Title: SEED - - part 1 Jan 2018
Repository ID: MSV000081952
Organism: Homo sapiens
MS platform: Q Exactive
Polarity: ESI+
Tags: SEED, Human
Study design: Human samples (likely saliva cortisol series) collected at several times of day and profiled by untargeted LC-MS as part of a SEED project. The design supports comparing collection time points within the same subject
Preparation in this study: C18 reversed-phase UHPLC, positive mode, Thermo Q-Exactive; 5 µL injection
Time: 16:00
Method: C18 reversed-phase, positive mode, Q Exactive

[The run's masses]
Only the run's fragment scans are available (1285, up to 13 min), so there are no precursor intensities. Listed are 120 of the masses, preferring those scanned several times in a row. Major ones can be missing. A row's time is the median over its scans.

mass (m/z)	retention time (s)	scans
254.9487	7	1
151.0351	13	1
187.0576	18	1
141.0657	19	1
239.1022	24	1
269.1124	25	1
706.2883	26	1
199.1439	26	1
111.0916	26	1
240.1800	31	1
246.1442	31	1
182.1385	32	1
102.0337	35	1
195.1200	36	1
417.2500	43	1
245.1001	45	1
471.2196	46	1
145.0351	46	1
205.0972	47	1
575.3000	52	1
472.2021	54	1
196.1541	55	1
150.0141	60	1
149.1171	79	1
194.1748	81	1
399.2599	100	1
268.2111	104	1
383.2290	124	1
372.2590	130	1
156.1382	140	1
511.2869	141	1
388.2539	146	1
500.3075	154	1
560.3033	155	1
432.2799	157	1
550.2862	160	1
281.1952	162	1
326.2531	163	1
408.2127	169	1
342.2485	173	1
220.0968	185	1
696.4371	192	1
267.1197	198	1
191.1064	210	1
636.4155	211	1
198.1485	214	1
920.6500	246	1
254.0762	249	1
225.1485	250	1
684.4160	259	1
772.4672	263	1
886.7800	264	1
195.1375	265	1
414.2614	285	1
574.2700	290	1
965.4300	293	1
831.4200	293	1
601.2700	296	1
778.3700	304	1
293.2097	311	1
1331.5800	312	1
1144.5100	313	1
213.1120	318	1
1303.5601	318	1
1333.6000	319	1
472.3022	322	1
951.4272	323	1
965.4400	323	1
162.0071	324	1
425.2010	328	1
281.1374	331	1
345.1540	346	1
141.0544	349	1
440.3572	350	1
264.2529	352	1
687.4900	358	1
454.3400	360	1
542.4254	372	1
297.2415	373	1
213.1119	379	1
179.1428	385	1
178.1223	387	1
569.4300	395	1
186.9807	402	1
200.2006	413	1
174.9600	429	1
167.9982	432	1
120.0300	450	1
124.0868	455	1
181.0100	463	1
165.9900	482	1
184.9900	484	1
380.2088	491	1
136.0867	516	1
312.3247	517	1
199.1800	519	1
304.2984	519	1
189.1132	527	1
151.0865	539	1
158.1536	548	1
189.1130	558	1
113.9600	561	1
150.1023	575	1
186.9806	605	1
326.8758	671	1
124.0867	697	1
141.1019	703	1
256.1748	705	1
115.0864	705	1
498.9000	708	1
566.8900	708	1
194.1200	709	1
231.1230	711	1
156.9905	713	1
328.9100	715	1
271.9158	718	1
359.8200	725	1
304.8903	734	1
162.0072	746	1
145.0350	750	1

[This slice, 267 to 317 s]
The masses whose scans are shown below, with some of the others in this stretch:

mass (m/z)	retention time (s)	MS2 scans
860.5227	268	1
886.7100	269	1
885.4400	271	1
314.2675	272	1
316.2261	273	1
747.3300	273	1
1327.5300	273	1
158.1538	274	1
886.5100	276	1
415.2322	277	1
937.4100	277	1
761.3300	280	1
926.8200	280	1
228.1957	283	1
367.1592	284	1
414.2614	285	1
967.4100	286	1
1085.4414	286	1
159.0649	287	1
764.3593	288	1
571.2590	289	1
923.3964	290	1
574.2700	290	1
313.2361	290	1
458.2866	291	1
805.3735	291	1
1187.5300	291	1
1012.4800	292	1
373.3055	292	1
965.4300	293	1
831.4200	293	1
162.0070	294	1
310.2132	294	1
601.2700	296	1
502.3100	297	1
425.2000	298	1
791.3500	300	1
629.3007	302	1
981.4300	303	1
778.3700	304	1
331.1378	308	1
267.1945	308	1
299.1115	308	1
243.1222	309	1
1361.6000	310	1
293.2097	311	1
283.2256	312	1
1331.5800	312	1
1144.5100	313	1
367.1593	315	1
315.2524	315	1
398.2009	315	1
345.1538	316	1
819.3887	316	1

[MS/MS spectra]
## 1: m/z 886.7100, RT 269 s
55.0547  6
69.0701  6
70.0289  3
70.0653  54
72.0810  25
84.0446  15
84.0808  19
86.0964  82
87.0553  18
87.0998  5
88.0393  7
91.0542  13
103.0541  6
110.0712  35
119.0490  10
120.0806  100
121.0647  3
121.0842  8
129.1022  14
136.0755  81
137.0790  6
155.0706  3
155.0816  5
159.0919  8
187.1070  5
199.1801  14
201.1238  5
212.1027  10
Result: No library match. Formula: undetermined. Fragments with one fitting formula: 159.0919 C10H11N2+, 155.0816 C7H11N2O2+, 136.0755 C8H10NO+, 129.1022 C6H13N2O+, 120.0806 C8H10N+, 110.0712 C5H8N3+, 103.0541 C8H7+, 91.0542 C7H7+, 88.0393 C3H6NO2+, 87.0553 C3H7N2O+, 86.0964 C5H12N+, 84.0808 C5H10N+, 84.0446 C4H6NO+, 72.0810 C4H10N+, 70.0653 C4H8N+, 69.0701 C5H9+, 55.0547 C4H7+. Often a marker: 136.0755 (tyrosine immonium), 120.0806 (phenylalanine immonium), 110.0712 (histidine immonium); isomers are possible.

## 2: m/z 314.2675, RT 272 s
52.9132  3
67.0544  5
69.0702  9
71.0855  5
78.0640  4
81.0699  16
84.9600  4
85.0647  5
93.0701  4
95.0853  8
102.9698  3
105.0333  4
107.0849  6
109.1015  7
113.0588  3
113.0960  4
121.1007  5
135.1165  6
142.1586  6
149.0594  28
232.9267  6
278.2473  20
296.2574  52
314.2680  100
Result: Tentative composition C18H36NO3+.
Peaks: 67.0544 C5H7+ | 69.0702 C5H9+ | 71.0855 C5H11+ | 81.0699 C6H9+ | 85.0647 C5H9O+ | 93.0701 C7H9+ | 95.0853 C7H11+ | 105.0333 C7H5O+ | 107.0849 C8H11+ | 109.1015 C8H13+ | 113.0588 C6H9O2+ | 113.0960 C7H13O+ | 121.1007 C9H13+ | 135.1165 C10H15+ | 142.1586 C9H20N+ | 278.2473 C18H32NO+ (loss of 2 H2O) | 296.2574 C18H34NO2+ (loss of H2O) | 314.2680 C18H36NO3+ (precursor)

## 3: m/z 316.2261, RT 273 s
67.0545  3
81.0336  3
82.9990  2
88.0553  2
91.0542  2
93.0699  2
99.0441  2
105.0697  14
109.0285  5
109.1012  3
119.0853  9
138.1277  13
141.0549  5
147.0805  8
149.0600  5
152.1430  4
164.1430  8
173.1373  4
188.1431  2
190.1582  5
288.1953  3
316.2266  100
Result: Tentative composition C20H30NO2+.
Peaks: 67.0545 C5H7+ | 81.0336 C5H5O+ | 91.0542 C7H7+ | 93.0699 C7H9+ | 99.0441 C5H7O2+ | 105.0697 C8H9+ | 109.0285 C6H5O2+ | 109.1012 C8H13+ | 119.0853 C9H11+ | 138.1277 C9H16N+ | 147.0805 C10H11O+ | 149.0600 C9H9O2+ | 152.1430 C10H18N+ | 164.1430 C11H18N+ | 188.1431 C13H18N+ | 190.1582 C13H20N+ | 288.1953 C18H26NO2+ (loss of C2H4) | 316.2266 C20H30NO2+ (precursor)

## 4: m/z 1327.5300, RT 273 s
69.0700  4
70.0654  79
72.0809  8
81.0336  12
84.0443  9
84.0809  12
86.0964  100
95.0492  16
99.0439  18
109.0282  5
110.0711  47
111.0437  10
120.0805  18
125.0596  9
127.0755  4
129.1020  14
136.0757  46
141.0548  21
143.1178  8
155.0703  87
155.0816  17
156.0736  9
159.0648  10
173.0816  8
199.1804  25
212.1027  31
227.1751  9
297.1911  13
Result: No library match. Formula: undetermined. Fragments with one fitting formula: 155.0816 C7H11N2O2+, 155.0703 C8H11O3+, 143.1178 C7H15N2O+, 141.0548 C7H9O3+, 136.0757 C8H10NO+, 129.1020 C6H13N2O+, 125.0596 C7H9O2+, 120.0805 C8H10N+, 110.0711 C5H8N3+, 99.0439 C5H7O2+, 95.0492 C6H7O+, 86.0964 C5H12N+, 84.0809 C5H10N+, 84.0443 C4H6NO+, 81.0336 C5H5O+, 72.0809 C4H10N+, 70.0654 C4H8N+. Often a marker: 136.0757 (tyrosine immonium), 120.0805 (phenylalanine immonium), 110.0711 (histidine immonium); isomers are possible.

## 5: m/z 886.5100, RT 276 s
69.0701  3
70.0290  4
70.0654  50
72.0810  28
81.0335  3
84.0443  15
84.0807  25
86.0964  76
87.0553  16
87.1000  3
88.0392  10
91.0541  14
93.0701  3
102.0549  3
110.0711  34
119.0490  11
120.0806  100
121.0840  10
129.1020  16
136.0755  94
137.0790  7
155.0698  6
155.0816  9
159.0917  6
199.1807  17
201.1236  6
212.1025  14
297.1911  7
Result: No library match. Formula: undetermined. Fragments with one fitting formula: 159.0917 C10H11N2+, 155.0816 C7H11N2O2+, 136.0755 C8H10NO+, 129.1020 C6H13N2O+, 120.0806 C8H10N+, 110.0711 C5H8N3+, 91.0541 C7H7+, 88.0392 C3H6NO2+, 87.0553 C3H7N2O+, 86.0964 C5H12N+, 84.0807 C5H10N+, 84.0443 C4H6NO+, 72.0810 C4H10N+, 70.0654 C4H8N+. Often a marker: 136.0755 (tyrosine immonium), 120.0806 (phenylalanine immonium), 110.0711 (histidine immonium); isomers are possible.

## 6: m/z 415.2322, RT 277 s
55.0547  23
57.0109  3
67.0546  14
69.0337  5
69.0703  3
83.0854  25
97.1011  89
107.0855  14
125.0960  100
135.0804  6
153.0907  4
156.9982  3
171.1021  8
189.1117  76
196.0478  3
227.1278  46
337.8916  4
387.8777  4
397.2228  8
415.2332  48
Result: The ion is C21H35O8+.
Peaks: 55.0547 C4H7+ | 67.0546 C5H7+ | 69.0337 C4H5O+ | 83.0854 C6H11+ | 97.1011 C7H13+ | 107.0855 C8H11+ | 125.0960 C8H13O+ | 135.0804 C9H11O+ | 153.0907 C9H13O2+ | 171.1021 C9H15O3+ | 189.1117 C9H17O4+ | 227.1278 C12H19O4+ | 397.2228 C21H33O7+ (loss of H2O) | 415.2332 C21H35O8+ (precursor)

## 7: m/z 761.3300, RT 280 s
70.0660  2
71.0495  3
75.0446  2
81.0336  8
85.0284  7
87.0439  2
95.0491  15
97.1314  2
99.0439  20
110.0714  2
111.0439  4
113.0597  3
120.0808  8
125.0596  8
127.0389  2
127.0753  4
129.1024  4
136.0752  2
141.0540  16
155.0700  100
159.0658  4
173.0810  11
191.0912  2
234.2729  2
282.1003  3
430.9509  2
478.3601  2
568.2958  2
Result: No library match. Formula: undetermined. Fragments with one fitting formula: 155.0700 C8H11O3+, 125.0596 C7H9O2+, 120.0808 C8H10N+, 99.0439 C5H7O2+, 95.0491 C6H7O+, 85.0284 C4H5O2+, 81.0336 C5H5O+.

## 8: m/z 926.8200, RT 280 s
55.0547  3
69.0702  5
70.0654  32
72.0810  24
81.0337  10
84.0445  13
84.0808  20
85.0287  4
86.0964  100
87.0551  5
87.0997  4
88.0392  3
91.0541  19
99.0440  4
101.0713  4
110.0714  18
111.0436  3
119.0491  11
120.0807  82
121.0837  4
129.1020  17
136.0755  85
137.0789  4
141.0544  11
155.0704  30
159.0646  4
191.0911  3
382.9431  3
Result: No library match. Formula: undetermined. Fragments with one fitting formula: 155.0704 C8H11O3+, 141.0544 C7H9O3+, 136.0755 C8H10NO+, 129.1020 C6H13N2O+, 120.0807 C8H10N+, 110.0714 C5H8N3+, 91.0541 C7H7+, 87.0551 C3H7N2O+, 86.0964 C5H12N+, 84.0808 C5H10N+, 84.0445 C4H6NO+, 81.0337 C5H5O+, 72.0810 C4H10N+, 70.0654 C4H8N+, 69.0702 C5H9+. Often a marker: 136.0755 (tyrosine immonium), 120.0807 (phenylalanine immonium), 110.0714 (histidine immonium); isomers are possible.

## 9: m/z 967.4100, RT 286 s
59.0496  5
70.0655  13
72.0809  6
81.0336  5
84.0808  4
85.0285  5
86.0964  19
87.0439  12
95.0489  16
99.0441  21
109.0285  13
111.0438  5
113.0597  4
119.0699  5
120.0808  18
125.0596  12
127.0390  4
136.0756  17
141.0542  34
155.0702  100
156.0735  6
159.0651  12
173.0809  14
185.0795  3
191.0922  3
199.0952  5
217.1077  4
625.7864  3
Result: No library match. Formula: undetermined. Fragments with one fitting formula: 159.0651 C7H11O4+, 155.0702 C8H11O3+, 136.0756 C8H10NO+, 125.0596 C7H9O2+, 120.0808 C8H10N+, 119.0699 C5H11O3+, 111.0438 C6H7O2+, 109.0285 C6H5O2+, 99.0441 C5H7O2+, 95.0489 C6H7O+, 87.0439 C4H7O2+, 86.0964 C5H12N+, 81.0336 C5H5O+, 72.0809 C4H10N+, 70.0655 C4H8N+, 59.0496 C3H7O+. Often a marker: 136.0756 (tyrosine immonium), 120.0808 (phenylalanine immonium), 86.0964 (leucine or isoleucine immonium); isomers are possible.

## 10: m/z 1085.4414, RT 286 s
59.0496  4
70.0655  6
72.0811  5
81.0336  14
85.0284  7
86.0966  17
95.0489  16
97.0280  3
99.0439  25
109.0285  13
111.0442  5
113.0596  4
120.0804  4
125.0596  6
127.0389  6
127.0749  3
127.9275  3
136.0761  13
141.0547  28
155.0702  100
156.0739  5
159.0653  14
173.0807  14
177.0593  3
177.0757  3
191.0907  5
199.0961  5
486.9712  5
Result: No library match. Formula: undetermined. Fragments with one fitting formula: 159.0653 C7H11O4+, 155.0702 C8H11O3+, 141.0547 C7H9O3+, 136.0761 C8H10NO+, 127.0389 C6H7O3+, 125.0596 C7H9O2+, 109.0285 C6H5O2+, 99.0439 C5H7O2+, 95.0489 C6H7O+, 86.0966 C5H12N+, 85.0284 C4H5O2+, 81.0336 C5H5O+, 70.0655 C4H8N+. Often a marker: 86.0966 (leucine or isoleucine immonium); isomers are possible.

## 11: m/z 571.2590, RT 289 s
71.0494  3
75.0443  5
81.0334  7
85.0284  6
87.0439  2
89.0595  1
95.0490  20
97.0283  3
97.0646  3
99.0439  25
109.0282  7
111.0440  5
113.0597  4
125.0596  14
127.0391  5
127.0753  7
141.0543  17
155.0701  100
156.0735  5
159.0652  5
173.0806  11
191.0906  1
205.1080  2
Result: Tentative composition C24H43O15+.
Peaks: 75.0443 C3H7O2+ | 81.0334 C5H5O+ | 85.0284 C4H5O2+ | 95.0490 C6H7O+ | 99.0439 C5H7O2+ | 109.0282 C6H5O2+ | 111.0440 C6H7O2+ | 125.0596 C7H9O2+ | 127.0391 C6H7O3+ | 127.0753 C7H11O2+ | 141.0543 C7H9O3+ | 155.0701 C8H11O3+ | 159.0652 C7H11O4+ | 173.0806 C8H13O4+

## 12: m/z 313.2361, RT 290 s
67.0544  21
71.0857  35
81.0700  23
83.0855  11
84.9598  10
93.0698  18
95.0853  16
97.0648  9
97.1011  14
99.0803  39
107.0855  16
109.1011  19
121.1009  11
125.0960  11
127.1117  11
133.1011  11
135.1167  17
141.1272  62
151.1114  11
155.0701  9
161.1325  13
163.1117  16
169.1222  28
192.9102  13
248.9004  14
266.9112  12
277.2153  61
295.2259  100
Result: Tentative composition C18H33O4+.
Peaks: 67.0544 C5H7+ | 71.0857 C5H11+ | 81.0700 C6H9+ | 83.0855 C6H11+ | 93.0698 C7H9+ | 95.0853 C7H11+ | 97.0648 C6H9O+ | 97.1011 C7H13+ | 99.0803 C6H11O+ | 107.0855 C8H11+ | 109.1011 C8H13+ | 121.1009 C9H13+ | 125.0960 C8H13O+ | 127.1117 C8H15O+ | 133.1011 C10H13+ | 135.1167 C10H15+ | 141.1272 C9H17O+ | 151.1114 C10H15O+ | 155.0701 C8H11O3+ | 161.1325 C12H17+ | 163.1117 C11H15O+ | 169.1222 C10H17O2+ | 277.2153 C18H29O2+ (loss of 2 H2O) | 295.2259 C18H31O3+ (loss of H2O)
Structure candidates for C18H32O4 [M+H]+, most likely first: CCCCCC(=O)CCCC(=O)CCCCCCCC(=O)O (in silico) (0.09) | not listed (0.91)

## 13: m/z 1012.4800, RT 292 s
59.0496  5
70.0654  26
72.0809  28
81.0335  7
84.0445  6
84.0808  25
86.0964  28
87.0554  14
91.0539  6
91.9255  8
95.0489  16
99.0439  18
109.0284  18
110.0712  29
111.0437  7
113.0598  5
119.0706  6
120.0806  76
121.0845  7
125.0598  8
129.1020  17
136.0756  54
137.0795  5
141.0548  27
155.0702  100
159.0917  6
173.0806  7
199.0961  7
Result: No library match. Formula: undetermined. Fragments with one fitting formula: 159.0917 C10H11N2+, 155.0702 C8H11O3+, 141.0548 C7H9O3+, 136.0756 C8H10NO+, 129.1020 C6H13N2O+, 125.0598 C7H9O2+, 120.0806 C8H10N+, 119.0706 C5H11O3+, 111.0437 C6H7O2+, 110.0712 C5H8N3+, 109.0284 C6H5O2+, 99.0439 C5H7O2+, 95.0489 C6H7O+, 91.0539 C7H7+, 87.0554 C3H7N2O+, 86.0964 C5H12N+, 84.0808 C5H10N+, 84.0445 C4H6NO+, 81.0335 C5H5O+, 72.0809 C4H10N+, 70.0654 C4H8N+. Often a marker: 136.0756 (tyrosine immonium), 120.0806 (phenylalanine immonium), 110.0712 (histidine immonium); isomers are possible.

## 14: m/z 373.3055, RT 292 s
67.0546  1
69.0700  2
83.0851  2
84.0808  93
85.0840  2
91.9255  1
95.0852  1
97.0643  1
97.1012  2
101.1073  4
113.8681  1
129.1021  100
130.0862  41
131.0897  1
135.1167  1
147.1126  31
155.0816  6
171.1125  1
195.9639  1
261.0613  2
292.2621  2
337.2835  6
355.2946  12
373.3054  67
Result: Likely formula C20H40N2O4 ([M+H]+, ion C20H41N2O4+). Likely class: Carboxylic acids and derivatives.
Peaks: 84.0808 C5H10N+ | 101.1073 C5H13N2+ | 129.1021 C6H13N2O+ | 130.0862 C6H12NO2+ | 147.1126 C6H15N2O2+ | 155.0816 C7H11N2O2+ | 337.2835 C20H37N2O2+ (loss of 2 H2O) | 355.2946 C20H39N2O3+ (loss of H2O) | 373.3054 C20H41N2O4+ (precursor)
Structure candidates for C20H40N2O4 [M+H]+, most likely first: 3-hydroxytetradecanoyl lysine, CCCCCCCCCCCC(O)CC(=O)NC(CCCCN)C(=O)O (in silico) (0.12) | not listed (0.88)

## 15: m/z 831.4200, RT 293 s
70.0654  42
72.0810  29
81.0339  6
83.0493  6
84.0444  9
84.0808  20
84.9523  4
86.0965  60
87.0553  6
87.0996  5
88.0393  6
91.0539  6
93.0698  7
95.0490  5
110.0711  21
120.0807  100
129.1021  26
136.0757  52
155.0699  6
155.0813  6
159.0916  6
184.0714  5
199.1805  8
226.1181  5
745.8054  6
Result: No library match. Formula: undetermined. Fragments with one fitting formula: 159.0916 C10H11N2+, 155.0813 C7H11N2O2+, 136.0757 C8H10NO+, 129.1021 C6H13N2O+, 120.0807 C8H10N+, 110.0711 C5H8N3+, 95.0490 C6H7O+, 93.0698 C7H9+, 91.0539 C7H7+, 88.0393 C3H6NO2+, 87.0553 C3H7N2O+, 86.0965 C5H12N+, 84.0808 C5H10N+, 84.0444 C4H6NO+, 83.0493 C5H7O+, 81.0339 C5H5O+, 72.0810 C4H10N+, 70.0654 C4H8N+. Often a marker: 136.0757 (tyrosine immonium), 120.0807 (phenylalanine immonium), 110.0711 (histidine immonium); isomers are possible.

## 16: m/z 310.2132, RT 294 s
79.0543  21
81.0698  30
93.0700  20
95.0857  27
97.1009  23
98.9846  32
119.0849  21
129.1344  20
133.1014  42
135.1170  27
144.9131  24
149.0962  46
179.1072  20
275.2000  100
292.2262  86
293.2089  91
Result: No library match. Formula: undetermined. Fragments with one fitting formula: 149.0962 C10H13O+, 135.1170 C10H15+, 133.1014 C10H13+, 119.0849 C9H11+, 97.1009 C7H13+, 95.0857 C7H11+, 93.0700 C7H9+, 81.0698 C6H9+, 79.0543 C6H7+.

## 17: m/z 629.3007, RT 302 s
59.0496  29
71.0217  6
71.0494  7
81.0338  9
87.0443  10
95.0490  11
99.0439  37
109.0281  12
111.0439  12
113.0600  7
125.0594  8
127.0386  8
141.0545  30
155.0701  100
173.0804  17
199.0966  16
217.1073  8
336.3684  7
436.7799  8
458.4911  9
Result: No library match. Tentative formulas, best first: C27H49O16+ 0.77. Top candidate: [M+H]+ of C27H48O16. Under C27H49O16+: assigned ions: 217.1073 C10H17O5+, 199.0966 C10H15O4+, 173.0804 C8H13O4+, 155.0701 C8H11O3+, 141.0545 C7H9O3+, 127.0386 C6H7O3+, 125.0594 C7H9O2+, 113.0600 C6H9O2+, 111.0439 C6H7O2+, 109.0281 C6H5O2+, 99.0439 C5H7O2+, 95.0490 C6H7O+, 87.0443 C4H7O2+, 81.0338 C5H5O+, 71.0494 C4H7O+, 59.0496 C3H7O+.

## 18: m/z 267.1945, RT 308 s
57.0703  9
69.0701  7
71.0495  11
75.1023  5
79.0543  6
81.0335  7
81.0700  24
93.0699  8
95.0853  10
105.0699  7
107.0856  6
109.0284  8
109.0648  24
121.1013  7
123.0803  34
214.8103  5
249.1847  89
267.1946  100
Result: The ion is C16H27O3+.
Peaks: 57.0703 C4H9+ | 69.0701 C5H9+ | 71.0495 C4H7O+ | 79.0543 C6H7+ | 81.0335 C5H5O+ | 81.0700 C6H9+ | 93.0699 C7H9+ | 95.0853 C7H11+ | 105.0699 C8H9+ | 107.0856 C8H11+ | 109.0284 C6H5O2+ | 109.0648 C7H9O+ | 121.1013 C9H13+ | 123.0803 C8H11O+ | 249.1847 C16H25O2+ (loss of H2O) | 267.1946 C16H27O3+ (precursor)

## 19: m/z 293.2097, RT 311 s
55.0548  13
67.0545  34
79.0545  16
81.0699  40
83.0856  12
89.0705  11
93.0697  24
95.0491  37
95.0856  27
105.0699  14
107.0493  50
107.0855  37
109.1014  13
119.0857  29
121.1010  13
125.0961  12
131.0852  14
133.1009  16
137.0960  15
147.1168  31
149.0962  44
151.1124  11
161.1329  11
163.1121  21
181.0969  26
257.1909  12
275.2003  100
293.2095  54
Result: The ion is C18H29O3+. Likely class: Fatty Acyls.
Peaks: 55.0548 C4H7+ | 67.0545 C5H7+ | 79.0545 C6H7+ | 81.0699 C6H9+ | 83.0856 C6H11+ | 93.0697 C7H9+ | 95.0491 C6H7O+ | 95.0856 C7H11+ | 105.0699 C8H9+ | 107.0493 C7H7O+ | 107.0855 C8H11+ | 109.1014 C8H13+ | 119.0857 C9H11+ | 121.1010 C9H13+ | 125.0961 C8H13O+ | 131.0852 C10H11+ | 133.1009 C10H13+ | 137.0960 C9H13O+ | 147.1168 C11H15+ | 149.0962 C10H13O+ | 151.1124 C10H15O+ | 161.1329 C12H17+ | 163.1121 C11H15O+ | 257.1909 C18H25O+ (loss of 2 H2O) | 275.2003 C18H27O2+ (loss of H2O) | 293.2095 C18H29O3+ (precursor)

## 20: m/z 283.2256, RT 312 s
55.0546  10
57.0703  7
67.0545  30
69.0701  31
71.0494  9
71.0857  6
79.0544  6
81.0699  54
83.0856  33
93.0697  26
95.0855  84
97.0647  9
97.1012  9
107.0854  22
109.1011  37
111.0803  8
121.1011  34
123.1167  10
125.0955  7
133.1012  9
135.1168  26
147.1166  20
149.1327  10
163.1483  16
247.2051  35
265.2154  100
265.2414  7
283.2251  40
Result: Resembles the [M+H-H2O]+ spectrum of FA 16:1 (m/z 237.2213); the precursor differs by +CH2O2. 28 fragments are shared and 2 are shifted. That gives C17H31O3+. The scaffold is a hypothesis.
Peaks: 55.0546 C4H7+ | 57.0703 C4H9+ | 67.0545 C5H7+ | 69.0701 C5H9+ | 71.0494 C4H7O+ | 71.0857 C5H11+ | 79.0544 C6H7+ | 81.0699 C6H9+ | 83.0856 C6H11+ | 93.0697 C7H9+ | 95.0855 C7H11+ | 97.0647 C6H9O+ | 97.1012 C7H13+ | 107.0854 C8H11+ | 109.1011 C8H13+ | 111.0803 C7H11O+ | 121.1011 C9H13+ | 123.1167 C9H15+ | 125.0955 C8H13O+ | 133.1012 C10H13+ | 135.1168 C10H15+ | 149.1327 C11H17+ | 163.1483 C12H19+ | 265.2154 C17H29O2+ (loss of H2O) | 283.2251 C17H31O3+ (precursor)

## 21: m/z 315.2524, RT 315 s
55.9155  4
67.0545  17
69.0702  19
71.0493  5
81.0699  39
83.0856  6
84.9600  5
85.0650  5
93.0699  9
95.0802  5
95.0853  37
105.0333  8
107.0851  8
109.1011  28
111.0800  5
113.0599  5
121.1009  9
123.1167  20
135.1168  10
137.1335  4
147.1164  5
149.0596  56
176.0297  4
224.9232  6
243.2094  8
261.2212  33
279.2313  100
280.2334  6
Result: [M+H]+ of C18H34O4. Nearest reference: FA 18:1;O2; the fit is partial. Ambiguous: 8-hydroxy-8-(3-octyloxiran-2-yl)octanoic acid fits too. Class: fatty acid.
Peaks: 67.0545 C5H7+ | 69.0702 C5H9+ | 71.0493 C4H7O+ | 81.0699 C6H9+ | 83.0856 C6H11+ | 85.0650 C5H9O+ | 93.0699 C7H9+ | 95.0853 C7H11+ | 105.0333 C7H5O+ | 107.0851 C8H11+ | 109.1011 C8H13+ | 121.1009 C9H13+ | 123.1167 C9H15+ | 135.1168 C10H15+ | 147.1164 C11H15+ | 261.2212 C18H29O+ (loss of 3 H2O) | 279.2313 C18H31O2+ (loss of 2 H2O)

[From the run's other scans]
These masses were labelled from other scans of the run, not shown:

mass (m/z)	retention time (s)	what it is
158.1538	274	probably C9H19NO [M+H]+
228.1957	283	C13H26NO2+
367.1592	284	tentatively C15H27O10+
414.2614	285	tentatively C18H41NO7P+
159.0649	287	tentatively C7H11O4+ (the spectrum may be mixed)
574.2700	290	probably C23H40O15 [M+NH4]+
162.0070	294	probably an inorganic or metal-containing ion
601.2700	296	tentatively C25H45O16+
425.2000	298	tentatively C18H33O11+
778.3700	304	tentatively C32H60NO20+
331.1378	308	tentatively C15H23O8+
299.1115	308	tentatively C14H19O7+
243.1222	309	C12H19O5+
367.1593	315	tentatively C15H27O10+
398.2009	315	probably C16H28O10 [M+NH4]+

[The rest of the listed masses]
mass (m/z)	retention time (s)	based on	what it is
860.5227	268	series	likely a PEG-type polymer or detergent, in a series with steps of C2H4O
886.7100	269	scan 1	unknown
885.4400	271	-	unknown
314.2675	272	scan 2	tentatively C18H36NO3+
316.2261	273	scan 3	tentatively C20H30NO2+
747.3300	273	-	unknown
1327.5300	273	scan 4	unknown
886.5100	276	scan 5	unknown
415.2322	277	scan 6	C21H35O8+
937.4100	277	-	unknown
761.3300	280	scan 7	unknown
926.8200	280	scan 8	unknown
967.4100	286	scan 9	unknown
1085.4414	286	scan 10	unknown
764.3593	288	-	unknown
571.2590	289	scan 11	tentatively C24H43O15+
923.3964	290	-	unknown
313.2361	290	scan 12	tentatively C18H33O4+
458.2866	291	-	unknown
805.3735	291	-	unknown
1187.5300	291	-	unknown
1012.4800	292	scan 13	unknown
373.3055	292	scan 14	probably C20H40N2O4 [M+H]+
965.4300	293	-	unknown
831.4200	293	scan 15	unknown
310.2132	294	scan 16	unknown
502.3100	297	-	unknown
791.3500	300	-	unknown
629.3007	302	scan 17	unknown
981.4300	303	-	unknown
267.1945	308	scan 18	C16H27O3+
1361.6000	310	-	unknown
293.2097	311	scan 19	C18H29O3+
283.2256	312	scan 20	C17H31O3+
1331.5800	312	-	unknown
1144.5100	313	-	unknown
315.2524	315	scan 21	tentatively FA 18:1;O2 or an isomer, C18H34O4 [M+H]+
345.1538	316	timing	probably [M+H-2H2O]+ of the molecule that gives 398.2009 (C16H28O10)
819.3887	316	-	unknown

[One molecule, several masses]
- At 315 s, 2 masses probably come from one molecule, C16H28O10: 398.2009 [M+NH4]+ and 345.1538 [M+H-2H2O]+.